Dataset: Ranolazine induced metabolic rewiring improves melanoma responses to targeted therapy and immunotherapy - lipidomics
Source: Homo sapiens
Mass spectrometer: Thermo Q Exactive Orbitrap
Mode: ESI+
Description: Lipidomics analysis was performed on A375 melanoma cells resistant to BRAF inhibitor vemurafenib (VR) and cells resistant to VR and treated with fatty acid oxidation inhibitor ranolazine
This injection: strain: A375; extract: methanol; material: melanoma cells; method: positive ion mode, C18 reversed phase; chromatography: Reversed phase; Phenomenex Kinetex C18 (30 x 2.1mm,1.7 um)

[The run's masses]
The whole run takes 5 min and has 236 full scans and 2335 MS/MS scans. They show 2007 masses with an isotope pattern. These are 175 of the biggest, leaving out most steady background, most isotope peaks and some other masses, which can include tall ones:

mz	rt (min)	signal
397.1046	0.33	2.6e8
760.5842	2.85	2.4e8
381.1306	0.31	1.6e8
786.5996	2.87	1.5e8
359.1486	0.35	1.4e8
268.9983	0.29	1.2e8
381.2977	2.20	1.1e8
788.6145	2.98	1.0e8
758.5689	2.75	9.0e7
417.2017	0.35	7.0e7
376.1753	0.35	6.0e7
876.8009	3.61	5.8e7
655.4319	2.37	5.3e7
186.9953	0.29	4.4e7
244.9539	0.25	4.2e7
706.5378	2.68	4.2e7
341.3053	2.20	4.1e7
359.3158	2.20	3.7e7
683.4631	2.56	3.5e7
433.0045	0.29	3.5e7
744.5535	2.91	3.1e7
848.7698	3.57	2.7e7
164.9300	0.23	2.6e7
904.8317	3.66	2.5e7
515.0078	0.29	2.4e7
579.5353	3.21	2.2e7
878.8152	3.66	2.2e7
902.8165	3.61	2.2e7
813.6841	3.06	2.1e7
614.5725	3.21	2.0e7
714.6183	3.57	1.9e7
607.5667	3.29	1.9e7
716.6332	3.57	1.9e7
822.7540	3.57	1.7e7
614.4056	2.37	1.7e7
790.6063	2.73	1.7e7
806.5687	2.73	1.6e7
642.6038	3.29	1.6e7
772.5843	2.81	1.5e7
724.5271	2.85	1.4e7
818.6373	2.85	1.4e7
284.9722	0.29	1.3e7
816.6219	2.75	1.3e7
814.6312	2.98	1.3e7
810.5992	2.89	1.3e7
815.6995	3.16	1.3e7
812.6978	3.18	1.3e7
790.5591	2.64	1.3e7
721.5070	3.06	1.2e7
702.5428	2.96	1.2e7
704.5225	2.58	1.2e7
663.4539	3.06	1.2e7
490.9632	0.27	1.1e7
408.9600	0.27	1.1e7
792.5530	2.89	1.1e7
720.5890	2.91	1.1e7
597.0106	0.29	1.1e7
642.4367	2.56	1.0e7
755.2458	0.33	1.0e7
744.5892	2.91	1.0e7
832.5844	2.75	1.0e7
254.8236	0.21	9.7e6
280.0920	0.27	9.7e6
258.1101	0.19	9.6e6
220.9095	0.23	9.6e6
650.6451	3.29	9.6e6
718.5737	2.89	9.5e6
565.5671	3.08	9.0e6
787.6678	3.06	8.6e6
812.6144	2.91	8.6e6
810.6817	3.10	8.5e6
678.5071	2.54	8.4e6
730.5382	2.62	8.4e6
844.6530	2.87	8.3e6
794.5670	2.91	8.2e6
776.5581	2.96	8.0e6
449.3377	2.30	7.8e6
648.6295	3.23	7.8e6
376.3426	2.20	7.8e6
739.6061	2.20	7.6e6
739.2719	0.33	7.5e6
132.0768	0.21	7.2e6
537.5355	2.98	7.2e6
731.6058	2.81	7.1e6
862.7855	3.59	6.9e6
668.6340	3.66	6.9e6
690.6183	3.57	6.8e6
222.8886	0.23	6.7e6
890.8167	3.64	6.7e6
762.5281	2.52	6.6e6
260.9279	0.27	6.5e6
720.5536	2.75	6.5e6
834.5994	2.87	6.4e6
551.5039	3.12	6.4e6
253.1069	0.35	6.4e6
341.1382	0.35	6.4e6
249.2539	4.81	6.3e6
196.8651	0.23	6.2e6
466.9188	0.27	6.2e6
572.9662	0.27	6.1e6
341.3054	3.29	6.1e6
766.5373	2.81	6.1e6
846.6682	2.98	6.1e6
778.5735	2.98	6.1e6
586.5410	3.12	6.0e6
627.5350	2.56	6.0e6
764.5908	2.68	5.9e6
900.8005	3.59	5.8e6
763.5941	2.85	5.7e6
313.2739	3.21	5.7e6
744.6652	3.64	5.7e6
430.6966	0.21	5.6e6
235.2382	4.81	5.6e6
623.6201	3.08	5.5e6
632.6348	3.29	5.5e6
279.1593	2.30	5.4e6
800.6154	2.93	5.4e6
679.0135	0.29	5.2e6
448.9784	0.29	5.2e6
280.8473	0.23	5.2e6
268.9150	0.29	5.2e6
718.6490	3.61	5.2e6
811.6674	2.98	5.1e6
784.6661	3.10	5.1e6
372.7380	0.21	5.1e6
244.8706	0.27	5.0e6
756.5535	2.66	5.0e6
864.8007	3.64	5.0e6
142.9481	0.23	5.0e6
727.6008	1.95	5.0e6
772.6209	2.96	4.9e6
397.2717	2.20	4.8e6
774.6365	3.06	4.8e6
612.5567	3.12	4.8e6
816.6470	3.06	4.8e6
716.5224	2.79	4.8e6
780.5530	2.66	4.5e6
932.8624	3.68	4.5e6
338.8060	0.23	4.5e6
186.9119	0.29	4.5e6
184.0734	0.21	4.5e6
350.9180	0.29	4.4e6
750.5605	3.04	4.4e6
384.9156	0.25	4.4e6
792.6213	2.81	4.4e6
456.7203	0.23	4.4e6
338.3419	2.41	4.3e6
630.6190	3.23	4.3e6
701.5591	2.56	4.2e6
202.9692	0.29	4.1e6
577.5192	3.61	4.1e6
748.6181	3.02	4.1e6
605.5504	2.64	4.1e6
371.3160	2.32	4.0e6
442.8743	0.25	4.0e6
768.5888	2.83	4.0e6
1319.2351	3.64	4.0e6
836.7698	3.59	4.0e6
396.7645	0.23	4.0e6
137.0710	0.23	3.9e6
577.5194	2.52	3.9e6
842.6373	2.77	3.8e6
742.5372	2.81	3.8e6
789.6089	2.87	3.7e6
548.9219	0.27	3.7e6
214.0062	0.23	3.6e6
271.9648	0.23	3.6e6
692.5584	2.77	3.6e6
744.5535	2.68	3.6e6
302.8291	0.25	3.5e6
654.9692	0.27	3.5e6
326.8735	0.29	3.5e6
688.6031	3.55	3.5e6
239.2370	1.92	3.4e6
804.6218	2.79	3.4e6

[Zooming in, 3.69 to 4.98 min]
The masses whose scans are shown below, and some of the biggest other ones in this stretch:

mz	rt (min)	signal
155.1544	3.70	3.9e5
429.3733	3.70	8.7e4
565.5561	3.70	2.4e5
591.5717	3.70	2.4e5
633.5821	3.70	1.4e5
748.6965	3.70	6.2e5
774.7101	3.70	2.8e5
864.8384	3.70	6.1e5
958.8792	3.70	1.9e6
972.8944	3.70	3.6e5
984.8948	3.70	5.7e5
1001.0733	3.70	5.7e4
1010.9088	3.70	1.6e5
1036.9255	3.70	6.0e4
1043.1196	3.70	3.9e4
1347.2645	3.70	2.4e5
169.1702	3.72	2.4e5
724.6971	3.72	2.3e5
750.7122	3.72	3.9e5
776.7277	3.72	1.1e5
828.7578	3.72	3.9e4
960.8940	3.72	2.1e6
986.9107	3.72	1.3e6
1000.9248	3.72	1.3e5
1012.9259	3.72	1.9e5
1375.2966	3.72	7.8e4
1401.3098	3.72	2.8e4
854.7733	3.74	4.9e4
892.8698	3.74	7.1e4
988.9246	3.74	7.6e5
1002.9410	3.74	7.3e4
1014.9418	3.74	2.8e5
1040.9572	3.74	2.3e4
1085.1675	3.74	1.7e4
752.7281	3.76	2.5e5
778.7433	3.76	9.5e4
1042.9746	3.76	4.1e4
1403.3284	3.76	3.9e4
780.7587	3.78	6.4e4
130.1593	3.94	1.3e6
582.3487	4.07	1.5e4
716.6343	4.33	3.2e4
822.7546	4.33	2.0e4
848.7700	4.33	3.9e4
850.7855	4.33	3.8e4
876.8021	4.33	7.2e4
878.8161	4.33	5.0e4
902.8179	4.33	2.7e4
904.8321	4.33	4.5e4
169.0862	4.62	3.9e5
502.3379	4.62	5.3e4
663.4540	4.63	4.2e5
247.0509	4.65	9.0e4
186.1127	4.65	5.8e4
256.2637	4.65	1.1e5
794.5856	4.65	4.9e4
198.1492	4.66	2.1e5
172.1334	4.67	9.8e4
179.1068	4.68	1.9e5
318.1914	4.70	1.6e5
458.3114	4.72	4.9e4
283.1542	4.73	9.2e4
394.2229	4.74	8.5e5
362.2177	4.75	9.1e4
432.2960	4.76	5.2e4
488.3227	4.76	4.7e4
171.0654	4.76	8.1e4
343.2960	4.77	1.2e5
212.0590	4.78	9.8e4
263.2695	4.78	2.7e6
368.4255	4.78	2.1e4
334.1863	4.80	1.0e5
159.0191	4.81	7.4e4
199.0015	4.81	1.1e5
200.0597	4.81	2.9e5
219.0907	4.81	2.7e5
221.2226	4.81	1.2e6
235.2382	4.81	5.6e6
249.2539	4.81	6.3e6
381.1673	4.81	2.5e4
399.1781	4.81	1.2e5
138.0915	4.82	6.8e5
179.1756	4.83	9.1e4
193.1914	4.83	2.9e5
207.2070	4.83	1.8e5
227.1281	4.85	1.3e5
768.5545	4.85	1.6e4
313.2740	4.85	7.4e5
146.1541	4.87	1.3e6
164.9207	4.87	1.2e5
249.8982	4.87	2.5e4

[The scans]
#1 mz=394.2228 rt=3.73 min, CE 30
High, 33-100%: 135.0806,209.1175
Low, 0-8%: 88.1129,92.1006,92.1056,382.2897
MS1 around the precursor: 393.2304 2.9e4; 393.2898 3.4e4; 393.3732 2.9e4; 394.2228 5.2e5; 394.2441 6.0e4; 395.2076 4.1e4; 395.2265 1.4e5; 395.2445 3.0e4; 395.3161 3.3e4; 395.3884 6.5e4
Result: Composition C21H32NO6+; not identified further. This scan alone may not settle the call.

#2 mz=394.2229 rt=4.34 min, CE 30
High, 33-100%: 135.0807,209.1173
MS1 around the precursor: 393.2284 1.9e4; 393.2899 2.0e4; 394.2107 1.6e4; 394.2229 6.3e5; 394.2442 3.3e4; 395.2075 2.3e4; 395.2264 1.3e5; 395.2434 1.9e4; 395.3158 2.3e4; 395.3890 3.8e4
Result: Composition C21H32NO6+; not identified further. This scan alone may not settle the call.

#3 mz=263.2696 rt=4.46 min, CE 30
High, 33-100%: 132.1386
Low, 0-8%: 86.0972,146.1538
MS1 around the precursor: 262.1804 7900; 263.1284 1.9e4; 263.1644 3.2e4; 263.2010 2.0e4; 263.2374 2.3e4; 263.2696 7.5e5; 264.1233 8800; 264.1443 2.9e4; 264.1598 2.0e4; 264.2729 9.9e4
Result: The ion at 132.1386 would be the monomer if this is a proton-bound dimer. Small ions: 132.1386 C7H18NO+.

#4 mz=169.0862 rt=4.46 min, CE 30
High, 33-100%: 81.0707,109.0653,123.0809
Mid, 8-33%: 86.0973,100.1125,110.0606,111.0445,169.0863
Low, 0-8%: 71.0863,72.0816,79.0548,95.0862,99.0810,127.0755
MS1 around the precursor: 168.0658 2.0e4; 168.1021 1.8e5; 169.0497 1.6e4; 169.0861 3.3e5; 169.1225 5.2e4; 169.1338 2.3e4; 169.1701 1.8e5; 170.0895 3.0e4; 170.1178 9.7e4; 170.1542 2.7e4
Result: Precursor ion composition C9H13O3+; no structure assigned.
Assigned peaks: 71.0863 C5H11+ loss of C4H2O3; 79.0548 C6H7+ loss of C3H6O3; 81.0707 C6H9+ loss of C3H4O3; 95.0862 C7H11+ loss of C2H2O3; 99.0810 C6H11O+ loss of C3H2O2; 109.0653 C7H9O+ loss of C2H4O2; 111.0445 C6H7O2+ loss of C3H6O; 123.0809 C8H11O+ loss of CH2O2; 127.0755 C7H11O2+ loss of C2H2O; 169.0863 C9H13O3+ precursor

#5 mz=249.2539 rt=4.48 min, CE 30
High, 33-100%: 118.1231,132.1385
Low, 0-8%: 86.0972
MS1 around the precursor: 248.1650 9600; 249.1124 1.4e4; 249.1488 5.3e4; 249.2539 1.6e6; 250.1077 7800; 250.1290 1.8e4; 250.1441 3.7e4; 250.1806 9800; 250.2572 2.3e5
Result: Small ions: 132.1385 C7H18NO+, 118.1231 C6H16NO+.

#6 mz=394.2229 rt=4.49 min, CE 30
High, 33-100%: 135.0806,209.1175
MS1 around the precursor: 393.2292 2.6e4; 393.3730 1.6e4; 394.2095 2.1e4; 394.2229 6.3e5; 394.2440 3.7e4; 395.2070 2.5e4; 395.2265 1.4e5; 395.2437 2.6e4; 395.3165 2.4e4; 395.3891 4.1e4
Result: Composition C21H32NO6+; not identified further. This scan alone may not settle the call.

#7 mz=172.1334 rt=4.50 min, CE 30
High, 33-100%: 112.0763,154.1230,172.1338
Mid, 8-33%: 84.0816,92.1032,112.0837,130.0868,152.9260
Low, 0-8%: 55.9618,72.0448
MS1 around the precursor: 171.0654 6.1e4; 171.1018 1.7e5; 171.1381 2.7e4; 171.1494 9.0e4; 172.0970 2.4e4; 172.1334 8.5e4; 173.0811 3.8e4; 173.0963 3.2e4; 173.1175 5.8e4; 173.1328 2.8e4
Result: Likely formula C9H17NO2 ([M+H]+, ion C9H18NO2+).
Assigned peaks: 72.0448 C3H6NO+ loss of C6H12O; 84.0816 C5H10N+ loss of C4H8O2; 112.0763 C6H10NO+ loss of C3H8O; 130.0868 C6H12NO2+ loss of C3H6; 154.1230 C9H16NO+ loss of H2O; 172.1338 C9H18NO2+ precursor

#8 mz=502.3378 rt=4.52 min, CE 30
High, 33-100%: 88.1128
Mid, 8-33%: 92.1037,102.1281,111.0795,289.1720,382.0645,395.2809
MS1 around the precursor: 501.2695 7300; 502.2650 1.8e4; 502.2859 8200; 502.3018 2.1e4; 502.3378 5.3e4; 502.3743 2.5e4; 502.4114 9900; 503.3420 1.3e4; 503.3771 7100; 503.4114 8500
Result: Small ions: 102.1281 C6H16N+, 88.1128 C5H14N+. The spectrum may be mixed.

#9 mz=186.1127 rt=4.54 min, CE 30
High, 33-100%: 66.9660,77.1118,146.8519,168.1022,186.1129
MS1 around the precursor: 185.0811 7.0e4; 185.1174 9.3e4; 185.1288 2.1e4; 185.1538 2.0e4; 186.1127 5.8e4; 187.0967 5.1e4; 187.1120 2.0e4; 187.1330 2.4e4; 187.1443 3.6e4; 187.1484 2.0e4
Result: Composition C9H16NO3+; not identified further. The spectrum may be mixed.

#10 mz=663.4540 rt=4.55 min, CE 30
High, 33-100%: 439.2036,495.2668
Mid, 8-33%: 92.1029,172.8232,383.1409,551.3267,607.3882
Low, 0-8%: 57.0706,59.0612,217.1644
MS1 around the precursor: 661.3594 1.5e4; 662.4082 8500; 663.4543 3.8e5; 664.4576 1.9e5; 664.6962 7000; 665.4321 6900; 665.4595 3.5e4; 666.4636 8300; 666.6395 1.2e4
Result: [M+H]+, C42H63O4P, CC(C)(C)c1ccc(OP(=O)(Oc2ccc(C(C)(C)C)cc2C(C)(C)C)Oc2ccc(C(C)(C)C)cc2C(C)(C)C)c(C(C)(C)C)c1, Tris(2,4-di-tert-butylphenyl)phosphate [level 2].
Assigned peaks: 495.2668 C30H40O4P+ loss of C12H24

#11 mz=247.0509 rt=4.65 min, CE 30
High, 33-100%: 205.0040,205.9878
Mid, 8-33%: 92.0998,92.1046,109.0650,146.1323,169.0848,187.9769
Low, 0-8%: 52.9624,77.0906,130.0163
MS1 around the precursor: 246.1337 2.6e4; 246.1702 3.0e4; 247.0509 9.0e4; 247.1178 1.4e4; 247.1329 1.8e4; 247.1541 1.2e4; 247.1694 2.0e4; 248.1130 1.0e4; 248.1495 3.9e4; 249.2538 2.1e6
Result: Likely inorganic or metal-containing ion.

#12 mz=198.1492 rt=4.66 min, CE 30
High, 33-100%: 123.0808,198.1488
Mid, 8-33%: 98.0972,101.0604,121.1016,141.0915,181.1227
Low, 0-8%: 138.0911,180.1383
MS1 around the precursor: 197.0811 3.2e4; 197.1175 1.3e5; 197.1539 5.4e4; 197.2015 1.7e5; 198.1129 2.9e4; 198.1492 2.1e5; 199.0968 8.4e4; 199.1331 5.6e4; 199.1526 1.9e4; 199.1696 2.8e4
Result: Composition C11H20NO2+; not identified further.
Assigned peaks: 98.0972 C6H12N+ loss of C5H8O2; 101.0604 C5H9O2+ loss of C6H11N; 121.1016 C9H13+ loss of C2H7NO2; 123.0808 C8H11O+ loss of C3H9NO; 141.0915 C8H13O2+ loss of C3H7N; 181.1227 C11H17O2+ loss of NH3; 198.1488 C11H20NO2+ precursor

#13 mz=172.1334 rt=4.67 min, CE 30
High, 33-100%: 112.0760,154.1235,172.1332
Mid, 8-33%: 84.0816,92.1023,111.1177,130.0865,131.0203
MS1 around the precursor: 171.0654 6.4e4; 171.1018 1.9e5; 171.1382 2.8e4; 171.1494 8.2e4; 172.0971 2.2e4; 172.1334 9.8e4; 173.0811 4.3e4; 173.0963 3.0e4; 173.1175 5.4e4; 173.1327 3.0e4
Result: Likely formula C9H17NO2 ([M+H]+, ion C9H18NO2+).
Assigned peaks: 84.0816 C5H10N+ loss of C4H8O2; 111.1177 C8H15+ loss of CH3NO2; 112.0760 C6H10NO+ loss of C3H8O; 130.0865 C6H12NO2+ loss of C3H6; 154.1235 C9H16NO+ loss of H2O; 172.1332 C9H18NO2+ precursor

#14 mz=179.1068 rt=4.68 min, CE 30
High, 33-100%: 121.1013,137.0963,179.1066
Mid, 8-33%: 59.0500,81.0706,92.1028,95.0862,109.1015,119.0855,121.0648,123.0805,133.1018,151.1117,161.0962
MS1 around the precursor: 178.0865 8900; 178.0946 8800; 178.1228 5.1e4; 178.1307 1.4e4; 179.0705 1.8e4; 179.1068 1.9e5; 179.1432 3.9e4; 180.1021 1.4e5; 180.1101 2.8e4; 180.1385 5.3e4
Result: Likely formula C11H14O2 ([M+H]+, ion C11H15O2+).
Assigned peaks: 59.0500 C3H7O+ loss of C8H8O; 81.0706 C6H9+ loss of C5H6O2; 95.0862 C7H11+ loss of C4H4O2; 109.1015 C8H13+ loss of C3H2O2; 119.0855 C9H11+ loss of C2H4O2; 121.0648 C8H9O+ loss of C3H6O; 121.1013 C9H13+ loss of C2H2O2; 123.0805 C8H11O+ loss of C3H4O; 133.1018 C10H13+ loss of CH2O2; 137.0963 C9H13O+ loss of C2H2O; 161.0962 C11H13O+ loss of H2O; 179.1066 C11H15O2+ precursor
Possible structures for C11H14O2 [M+H]+ (probability): 16% 3-acetyl-2,4,4-trimethylcyclohexa-2,5-dien-1-one, CC(=O)C1=C(C)C(=O)C=CC1(C)C; 10% 2,6-dimethyl-6-(2-oxopropyl)cyclohexa-2,4-dien-1-one, CC(=O)CC1(C)C=CC=C(C)C1=O; 7% 5-acetyl-4,6,6-trimethylcyclohexa-2,4-dien-1-one, CC(=O)C1=C(C)C=CC(=O)C1(C)C; 67% not listed

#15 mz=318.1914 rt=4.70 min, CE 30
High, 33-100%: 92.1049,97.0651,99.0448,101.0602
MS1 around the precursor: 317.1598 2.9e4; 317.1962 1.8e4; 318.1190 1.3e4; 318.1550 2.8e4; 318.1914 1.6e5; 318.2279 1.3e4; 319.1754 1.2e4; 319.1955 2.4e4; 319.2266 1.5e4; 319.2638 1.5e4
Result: Best ion formula, uncertain: C15H28NO6+.
Assigned peaks: 97.0651 C6H9O+; 99.0448 C5H7O2+; 101.0602 C5H9O2+

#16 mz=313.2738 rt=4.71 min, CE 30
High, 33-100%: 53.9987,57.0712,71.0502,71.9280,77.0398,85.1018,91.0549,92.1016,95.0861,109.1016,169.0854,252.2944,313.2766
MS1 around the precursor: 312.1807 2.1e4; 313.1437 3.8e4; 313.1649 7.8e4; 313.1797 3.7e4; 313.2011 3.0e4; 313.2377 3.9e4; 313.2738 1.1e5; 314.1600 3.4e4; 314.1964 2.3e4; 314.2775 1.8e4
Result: Composition C19H37O3+; not identified further.
Assigned peaks: 57.0712 C4H9+; 71.0502 C4H7O+; 77.0398 C6H5+; 85.1018 C6H13+; 91.0549 C7H7+; 95.0861 C7H11+; 109.1016 C8H13+; 313.2766 C19H37O3+ precursor

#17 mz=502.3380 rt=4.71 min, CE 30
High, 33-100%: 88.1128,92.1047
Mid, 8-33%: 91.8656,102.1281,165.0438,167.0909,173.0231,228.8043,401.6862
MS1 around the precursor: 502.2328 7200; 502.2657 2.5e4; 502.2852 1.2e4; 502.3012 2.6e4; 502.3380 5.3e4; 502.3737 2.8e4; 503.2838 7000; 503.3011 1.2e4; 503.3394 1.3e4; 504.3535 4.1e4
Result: Small ions: 102.1281 C6H16N+, 88.1128 C5H14N+. The spectrum may be mixed.

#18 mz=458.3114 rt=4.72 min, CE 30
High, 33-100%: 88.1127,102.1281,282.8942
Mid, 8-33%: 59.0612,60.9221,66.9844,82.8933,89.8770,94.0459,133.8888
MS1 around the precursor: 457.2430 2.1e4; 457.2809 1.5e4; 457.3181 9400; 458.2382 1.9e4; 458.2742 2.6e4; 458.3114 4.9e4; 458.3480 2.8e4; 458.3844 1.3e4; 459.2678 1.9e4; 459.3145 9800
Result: Small ions: 102.1281 C6H16N+, 88.1127 C5H14N+, 59.0612 C2H7N2+. The spectrum may be mixed.

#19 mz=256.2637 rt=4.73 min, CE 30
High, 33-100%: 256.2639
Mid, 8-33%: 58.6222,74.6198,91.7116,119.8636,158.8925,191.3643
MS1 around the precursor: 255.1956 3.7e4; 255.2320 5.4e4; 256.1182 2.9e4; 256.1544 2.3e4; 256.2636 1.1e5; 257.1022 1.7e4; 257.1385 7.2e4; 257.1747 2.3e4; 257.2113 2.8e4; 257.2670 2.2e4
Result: Composition C16H34NO+; not identified further. This scan alone may not settle the call. Much of the strong signal is not assigned to this ion.

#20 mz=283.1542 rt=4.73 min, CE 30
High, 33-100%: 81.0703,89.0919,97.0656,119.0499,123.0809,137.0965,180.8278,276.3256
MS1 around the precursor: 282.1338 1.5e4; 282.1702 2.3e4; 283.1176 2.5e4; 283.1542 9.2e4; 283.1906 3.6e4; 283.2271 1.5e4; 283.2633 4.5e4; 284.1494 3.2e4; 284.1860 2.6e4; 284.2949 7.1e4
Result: Best ion formula, uncertain: C15H23O5+. The spectrum may be mixed.
Assigned peaks: 81.0703 C6H9+; 97.0656 C6H9O+ loss of C9H14O4; 119.0499 C8H7O+ loss of C7H16O4; 123.0809 C8H11O+ loss of C7H12O4; 137.0965 C9H13O+ loss of C6H10O4
Possible structures for C15H22O5 [M+H]+ (probability): 13% COC(=O)C(CC(C)=CCC1CCCC1=O)C(=O)OC; 7% C=CCOCC1OC(=O)C(C)(OCC=C)C1OCC=C; 4% C=CCOC(=O)C1(CCC(=O)OCC)CCCCC1=O; 76% not listed

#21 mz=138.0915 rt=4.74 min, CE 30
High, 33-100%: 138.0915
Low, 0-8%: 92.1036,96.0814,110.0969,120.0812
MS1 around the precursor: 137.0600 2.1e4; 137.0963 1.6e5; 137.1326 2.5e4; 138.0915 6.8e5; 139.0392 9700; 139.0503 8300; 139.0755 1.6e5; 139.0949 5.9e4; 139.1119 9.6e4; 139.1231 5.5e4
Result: Composition C8H12NO+; not identified further.
Assigned peaks: 96.0814 C6H10N+ loss of C2H2O; 110.0969 C7H12N+ loss of CO; 120.0812 C8H10N+ loss of H2O; 138.0915 C8H12NO+ precursor

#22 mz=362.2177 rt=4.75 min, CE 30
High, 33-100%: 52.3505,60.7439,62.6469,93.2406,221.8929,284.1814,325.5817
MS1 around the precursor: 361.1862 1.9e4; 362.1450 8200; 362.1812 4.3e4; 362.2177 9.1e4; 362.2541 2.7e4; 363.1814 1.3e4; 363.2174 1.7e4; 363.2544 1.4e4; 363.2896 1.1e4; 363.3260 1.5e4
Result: Best ion formula, uncertain: C17H32NO7+. This scan alone may not settle the call. Much of the strong signal is not assigned to this ion. The spectrum may be mixed.

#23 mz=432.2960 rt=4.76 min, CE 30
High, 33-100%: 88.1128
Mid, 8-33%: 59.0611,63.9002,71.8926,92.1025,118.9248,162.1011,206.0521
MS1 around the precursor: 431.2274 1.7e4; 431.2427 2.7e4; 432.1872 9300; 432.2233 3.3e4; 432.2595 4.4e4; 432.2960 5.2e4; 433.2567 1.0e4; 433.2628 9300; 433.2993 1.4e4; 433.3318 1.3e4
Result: Small ions: 88.1128 C5H14N+, 59.0611 C2H7N2+. The spectrum may be mixed.

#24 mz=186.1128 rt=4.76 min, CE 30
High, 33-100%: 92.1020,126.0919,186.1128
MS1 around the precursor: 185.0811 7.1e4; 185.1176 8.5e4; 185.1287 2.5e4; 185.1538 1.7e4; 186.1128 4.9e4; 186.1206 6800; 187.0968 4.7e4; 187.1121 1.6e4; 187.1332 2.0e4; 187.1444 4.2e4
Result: Composition C9H16NO3+; not identified further. This scan alone may not settle the call.

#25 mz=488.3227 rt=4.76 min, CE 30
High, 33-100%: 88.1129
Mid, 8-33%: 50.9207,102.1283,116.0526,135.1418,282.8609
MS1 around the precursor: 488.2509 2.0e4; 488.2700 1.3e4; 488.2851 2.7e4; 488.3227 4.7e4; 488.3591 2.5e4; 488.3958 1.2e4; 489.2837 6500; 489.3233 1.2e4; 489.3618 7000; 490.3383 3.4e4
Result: Formula candidates: C25H46NO8+ 0.38. Small ions: 102.1283 C6H16N+, 88.1129 C5H14N+. The spectrum may be mixed.

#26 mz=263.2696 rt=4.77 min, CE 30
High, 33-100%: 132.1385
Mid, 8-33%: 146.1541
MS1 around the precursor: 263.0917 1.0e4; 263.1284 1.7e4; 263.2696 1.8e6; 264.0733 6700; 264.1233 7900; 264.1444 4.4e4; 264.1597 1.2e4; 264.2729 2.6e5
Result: Best ion formula, uncertain: C14H35N2O2+. This scan alone may not settle the call.
Assigned peaks: 132.1385 C7H18NO+ loss of C7H17NO; 146.1541 C8H20NO+ loss of C6H15NO

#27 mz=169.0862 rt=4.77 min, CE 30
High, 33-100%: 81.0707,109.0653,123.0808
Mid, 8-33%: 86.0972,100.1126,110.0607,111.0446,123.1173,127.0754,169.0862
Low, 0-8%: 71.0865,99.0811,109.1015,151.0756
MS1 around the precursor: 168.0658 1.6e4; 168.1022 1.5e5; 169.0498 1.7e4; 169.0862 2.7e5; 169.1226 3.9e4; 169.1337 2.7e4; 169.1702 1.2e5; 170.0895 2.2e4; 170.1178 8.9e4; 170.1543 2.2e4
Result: Formula only (level 4): ion C9H13O3+; adduct uncertain.
Assigned peaks: 71.0865 C5H11+ loss of C4H2O3; 81.0707 C6H9+ loss of C3H4O3; 99.0811 C6H11O+ loss of C3H2O2; 109.0653 C7H9O+ loss of C2H4O2; 111.0446 C6H7O2+ loss of C3H6O; 123.0808 C8H11O+ loss of CH2O2; 127.0754 C7H11O2+ loss of C2H2O; 151.0756 C9H11O2+ loss of H2O; 169.0862 C9H13O3+ precursor

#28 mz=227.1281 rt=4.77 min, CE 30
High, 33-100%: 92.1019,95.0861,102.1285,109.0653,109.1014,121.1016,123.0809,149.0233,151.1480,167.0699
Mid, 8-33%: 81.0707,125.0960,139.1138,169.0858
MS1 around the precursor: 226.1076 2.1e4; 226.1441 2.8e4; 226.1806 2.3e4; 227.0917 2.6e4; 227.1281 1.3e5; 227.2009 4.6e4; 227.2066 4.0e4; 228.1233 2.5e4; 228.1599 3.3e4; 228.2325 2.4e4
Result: Likely formula C12H18O4 ([M+H]+, ion C12H19O4+). The spectrum may be mixed.
Assigned peaks: 81.0707 C6H9+ loss of C6H10O4; 95.0861 C7H11+ loss of C5H8O4; 109.0653 C7H9O+ loss of C5H10O3; 109.1014 C8H13+ loss of C4H6O4; 121.1016 C9H13+ loss of C3H6O4; 123.0809 C8H11O+ loss of C4H8O3; 125.0960 C8H13O+ loss of C4H6O3

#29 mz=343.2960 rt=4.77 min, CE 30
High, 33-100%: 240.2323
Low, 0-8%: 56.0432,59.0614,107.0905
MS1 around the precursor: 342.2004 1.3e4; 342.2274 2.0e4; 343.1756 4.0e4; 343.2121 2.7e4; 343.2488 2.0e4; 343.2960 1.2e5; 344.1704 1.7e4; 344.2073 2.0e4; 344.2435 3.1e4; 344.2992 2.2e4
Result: Best ion formula, uncertain: C22H40NaO+. Another ion of the same compound would help confirm this. Much of the strong signal is not assigned to this ion.

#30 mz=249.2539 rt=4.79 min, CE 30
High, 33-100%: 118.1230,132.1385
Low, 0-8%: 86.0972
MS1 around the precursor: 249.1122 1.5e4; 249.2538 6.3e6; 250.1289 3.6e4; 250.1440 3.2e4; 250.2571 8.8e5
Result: Small ions: 132.1385 C7H18NO+, 118.1230 C6H16NO+.

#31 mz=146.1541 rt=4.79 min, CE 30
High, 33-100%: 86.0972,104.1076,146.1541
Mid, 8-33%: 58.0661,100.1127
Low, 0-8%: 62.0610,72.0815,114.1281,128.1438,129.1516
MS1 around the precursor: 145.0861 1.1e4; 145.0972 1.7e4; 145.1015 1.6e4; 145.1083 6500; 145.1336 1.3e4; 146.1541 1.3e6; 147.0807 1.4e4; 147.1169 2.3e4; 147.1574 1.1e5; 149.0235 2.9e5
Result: Composition C8H20NO+; not identified further.
Assigned peaks: 58.0661 C3H8N+ loss of C5H12O; 62.0610 C2H8NO+ loss of C6H12; 72.0815 C4H10N+ loss of C4H10O; 86.0972 C5H12N+ loss of C3H8O; 100.1127 C6H14N+ loss of C2H6O; 104.1076 C5H14NO+ loss of C3H6; 114.1281 C7H16N+ loss of CH4O; 128.1438 C8H18N+ loss of H2O; 146.1541 C8H20NO+ precursor

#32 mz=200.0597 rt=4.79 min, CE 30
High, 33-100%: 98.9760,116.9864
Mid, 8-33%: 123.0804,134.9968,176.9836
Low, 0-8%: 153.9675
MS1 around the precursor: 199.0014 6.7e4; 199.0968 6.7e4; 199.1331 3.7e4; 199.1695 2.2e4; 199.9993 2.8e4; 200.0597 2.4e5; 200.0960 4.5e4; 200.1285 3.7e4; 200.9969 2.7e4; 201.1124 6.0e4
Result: Likely calcium adduct ion: CaC7H14NO3+.

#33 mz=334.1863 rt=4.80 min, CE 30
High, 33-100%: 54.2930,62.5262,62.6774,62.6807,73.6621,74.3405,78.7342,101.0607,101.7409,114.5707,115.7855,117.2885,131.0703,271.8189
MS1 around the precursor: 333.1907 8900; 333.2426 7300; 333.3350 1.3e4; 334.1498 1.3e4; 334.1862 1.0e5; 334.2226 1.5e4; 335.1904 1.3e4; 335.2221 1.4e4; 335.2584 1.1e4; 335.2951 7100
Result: Best ion formula, uncertain: C15H28NO7+. This scan alone may not settle the call. Much of the strong signal is not assigned to this ion.

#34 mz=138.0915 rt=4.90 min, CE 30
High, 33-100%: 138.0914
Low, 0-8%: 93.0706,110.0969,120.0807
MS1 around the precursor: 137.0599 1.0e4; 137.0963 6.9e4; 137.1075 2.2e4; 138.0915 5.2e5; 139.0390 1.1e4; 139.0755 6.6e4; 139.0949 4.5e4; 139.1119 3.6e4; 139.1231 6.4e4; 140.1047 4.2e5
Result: Composition C8H12NO+; not identified further.
Assigned peaks: 93.0706 C7H9+ loss of CH3NO; 110.0969 C7H12N+ loss of CO; 120.0807 C8H10N+ loss of H2O; 138.0914 C8H12NO+ precursor
Possible structures for C8H11NO [M+H]+ (probability): 7% 1,2,3,4,5,6-hexahydro-7H-cyclopenta[b]pyridin-7-one, O=C1CCC2=C1NCCC2; 6% N-[(1E,3Z,5Z)-hepta-1,3,5-trienyl]formamide, CC=CC=CC=CNC=O; 4% N-[(Z)-cyclohex-3-en-1-ylidenemethyl]formamide, O=CNC=C1CC=CCC1; 83% not listed

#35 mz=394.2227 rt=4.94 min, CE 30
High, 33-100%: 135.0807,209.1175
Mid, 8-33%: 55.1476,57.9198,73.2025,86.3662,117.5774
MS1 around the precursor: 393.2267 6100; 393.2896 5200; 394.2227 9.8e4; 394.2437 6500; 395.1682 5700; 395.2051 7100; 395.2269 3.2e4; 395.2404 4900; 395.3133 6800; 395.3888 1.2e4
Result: Composition C21H32NO6+; not identified further. This scan alone may not settle the call.

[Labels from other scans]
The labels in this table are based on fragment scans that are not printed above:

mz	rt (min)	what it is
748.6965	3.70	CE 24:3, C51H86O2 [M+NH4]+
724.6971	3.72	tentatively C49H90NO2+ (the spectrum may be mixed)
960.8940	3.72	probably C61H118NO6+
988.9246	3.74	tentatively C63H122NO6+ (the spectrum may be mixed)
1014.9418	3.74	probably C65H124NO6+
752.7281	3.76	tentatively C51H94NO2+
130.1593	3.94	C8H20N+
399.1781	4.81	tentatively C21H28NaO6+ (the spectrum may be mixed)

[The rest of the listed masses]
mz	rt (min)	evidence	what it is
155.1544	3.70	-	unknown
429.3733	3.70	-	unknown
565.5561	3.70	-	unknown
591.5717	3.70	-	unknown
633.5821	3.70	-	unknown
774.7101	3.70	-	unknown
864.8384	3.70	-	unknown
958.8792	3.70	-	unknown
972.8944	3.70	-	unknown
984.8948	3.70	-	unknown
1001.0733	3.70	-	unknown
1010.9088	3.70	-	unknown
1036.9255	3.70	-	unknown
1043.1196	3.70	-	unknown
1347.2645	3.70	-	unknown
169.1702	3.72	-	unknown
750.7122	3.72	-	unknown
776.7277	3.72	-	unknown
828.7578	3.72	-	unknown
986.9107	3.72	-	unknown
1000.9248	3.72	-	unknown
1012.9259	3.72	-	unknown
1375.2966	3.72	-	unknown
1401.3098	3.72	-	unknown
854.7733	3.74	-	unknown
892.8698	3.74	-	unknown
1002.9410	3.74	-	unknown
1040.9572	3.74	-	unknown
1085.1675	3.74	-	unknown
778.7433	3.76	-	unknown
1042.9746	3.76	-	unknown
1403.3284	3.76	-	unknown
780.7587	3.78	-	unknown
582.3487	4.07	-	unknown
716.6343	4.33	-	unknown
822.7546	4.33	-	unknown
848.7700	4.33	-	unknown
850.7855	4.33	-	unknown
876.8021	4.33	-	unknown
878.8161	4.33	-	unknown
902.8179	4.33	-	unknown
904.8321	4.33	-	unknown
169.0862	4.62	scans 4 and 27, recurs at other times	C9H13O3+ (perhaps background, or a peak's tail)
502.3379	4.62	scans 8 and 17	unknown
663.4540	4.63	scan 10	putatively Tris(2,4-di-tert-butylphenyl)phosphate, C42H63O4P [M+H]+, usually a lab contaminant
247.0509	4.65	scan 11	probably an inorganic or metal-containing ion
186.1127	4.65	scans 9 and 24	probably C9H16NO3+ (the spectrum may be mixed)
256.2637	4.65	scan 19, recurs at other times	probably C16H34NO+ (the spectrum may be mixed) (perhaps background, or a peak's tail)
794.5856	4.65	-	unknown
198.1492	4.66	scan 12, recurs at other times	C11H20NO2+ (perhaps background, or a peak's tail)
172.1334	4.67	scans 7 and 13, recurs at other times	probably C9H17NO2 [M+H]+ (perhaps background, or a peak's tail)
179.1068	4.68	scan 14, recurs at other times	probably C11H14O2 [M+H]+ (perhaps background, or a peak's tail)
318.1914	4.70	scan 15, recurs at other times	tentatively C15H28NO6+ (perhaps background, or a peak's tail)
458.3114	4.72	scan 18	unknown
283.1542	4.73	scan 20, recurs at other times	tentatively C15H23O5+ (the spectrum may be mixed) (perhaps background, or a peak's tail)
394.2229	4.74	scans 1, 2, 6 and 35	probably C21H32NO6+
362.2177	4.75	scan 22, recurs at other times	tentatively C17H32NO7+ (the spectrum may be mixed) (perhaps background, or a peak's tail)
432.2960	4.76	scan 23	unknown
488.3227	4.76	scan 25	unknown
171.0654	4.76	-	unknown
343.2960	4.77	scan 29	tentatively C22H40NaO+ (the spectrum may be mixed)
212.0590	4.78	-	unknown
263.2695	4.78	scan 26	tentatively C14H35N2O2+
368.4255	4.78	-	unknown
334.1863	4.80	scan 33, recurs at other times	tentatively C15H28NO7+ (the spectrum may be mixed) (perhaps background, or a peak's tail)
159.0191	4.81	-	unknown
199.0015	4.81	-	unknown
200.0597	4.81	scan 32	probably a calcium adduct ion
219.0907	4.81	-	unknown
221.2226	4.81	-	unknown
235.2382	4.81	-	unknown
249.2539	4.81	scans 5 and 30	unknown
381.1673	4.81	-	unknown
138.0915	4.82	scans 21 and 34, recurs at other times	C8H12NO+ (perhaps background, or a peak's tail)
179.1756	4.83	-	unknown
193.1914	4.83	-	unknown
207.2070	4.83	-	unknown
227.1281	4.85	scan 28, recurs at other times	probably C12H18O4 [M+H]+ (the spectrum may be mixed) (perhaps background, or a peak's tail)
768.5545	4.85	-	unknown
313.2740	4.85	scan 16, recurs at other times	C19H37O3+ (perhaps background, or a peak's tail)
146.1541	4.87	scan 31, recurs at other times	C8H20NO+ (perhaps background, or a peak's tail)
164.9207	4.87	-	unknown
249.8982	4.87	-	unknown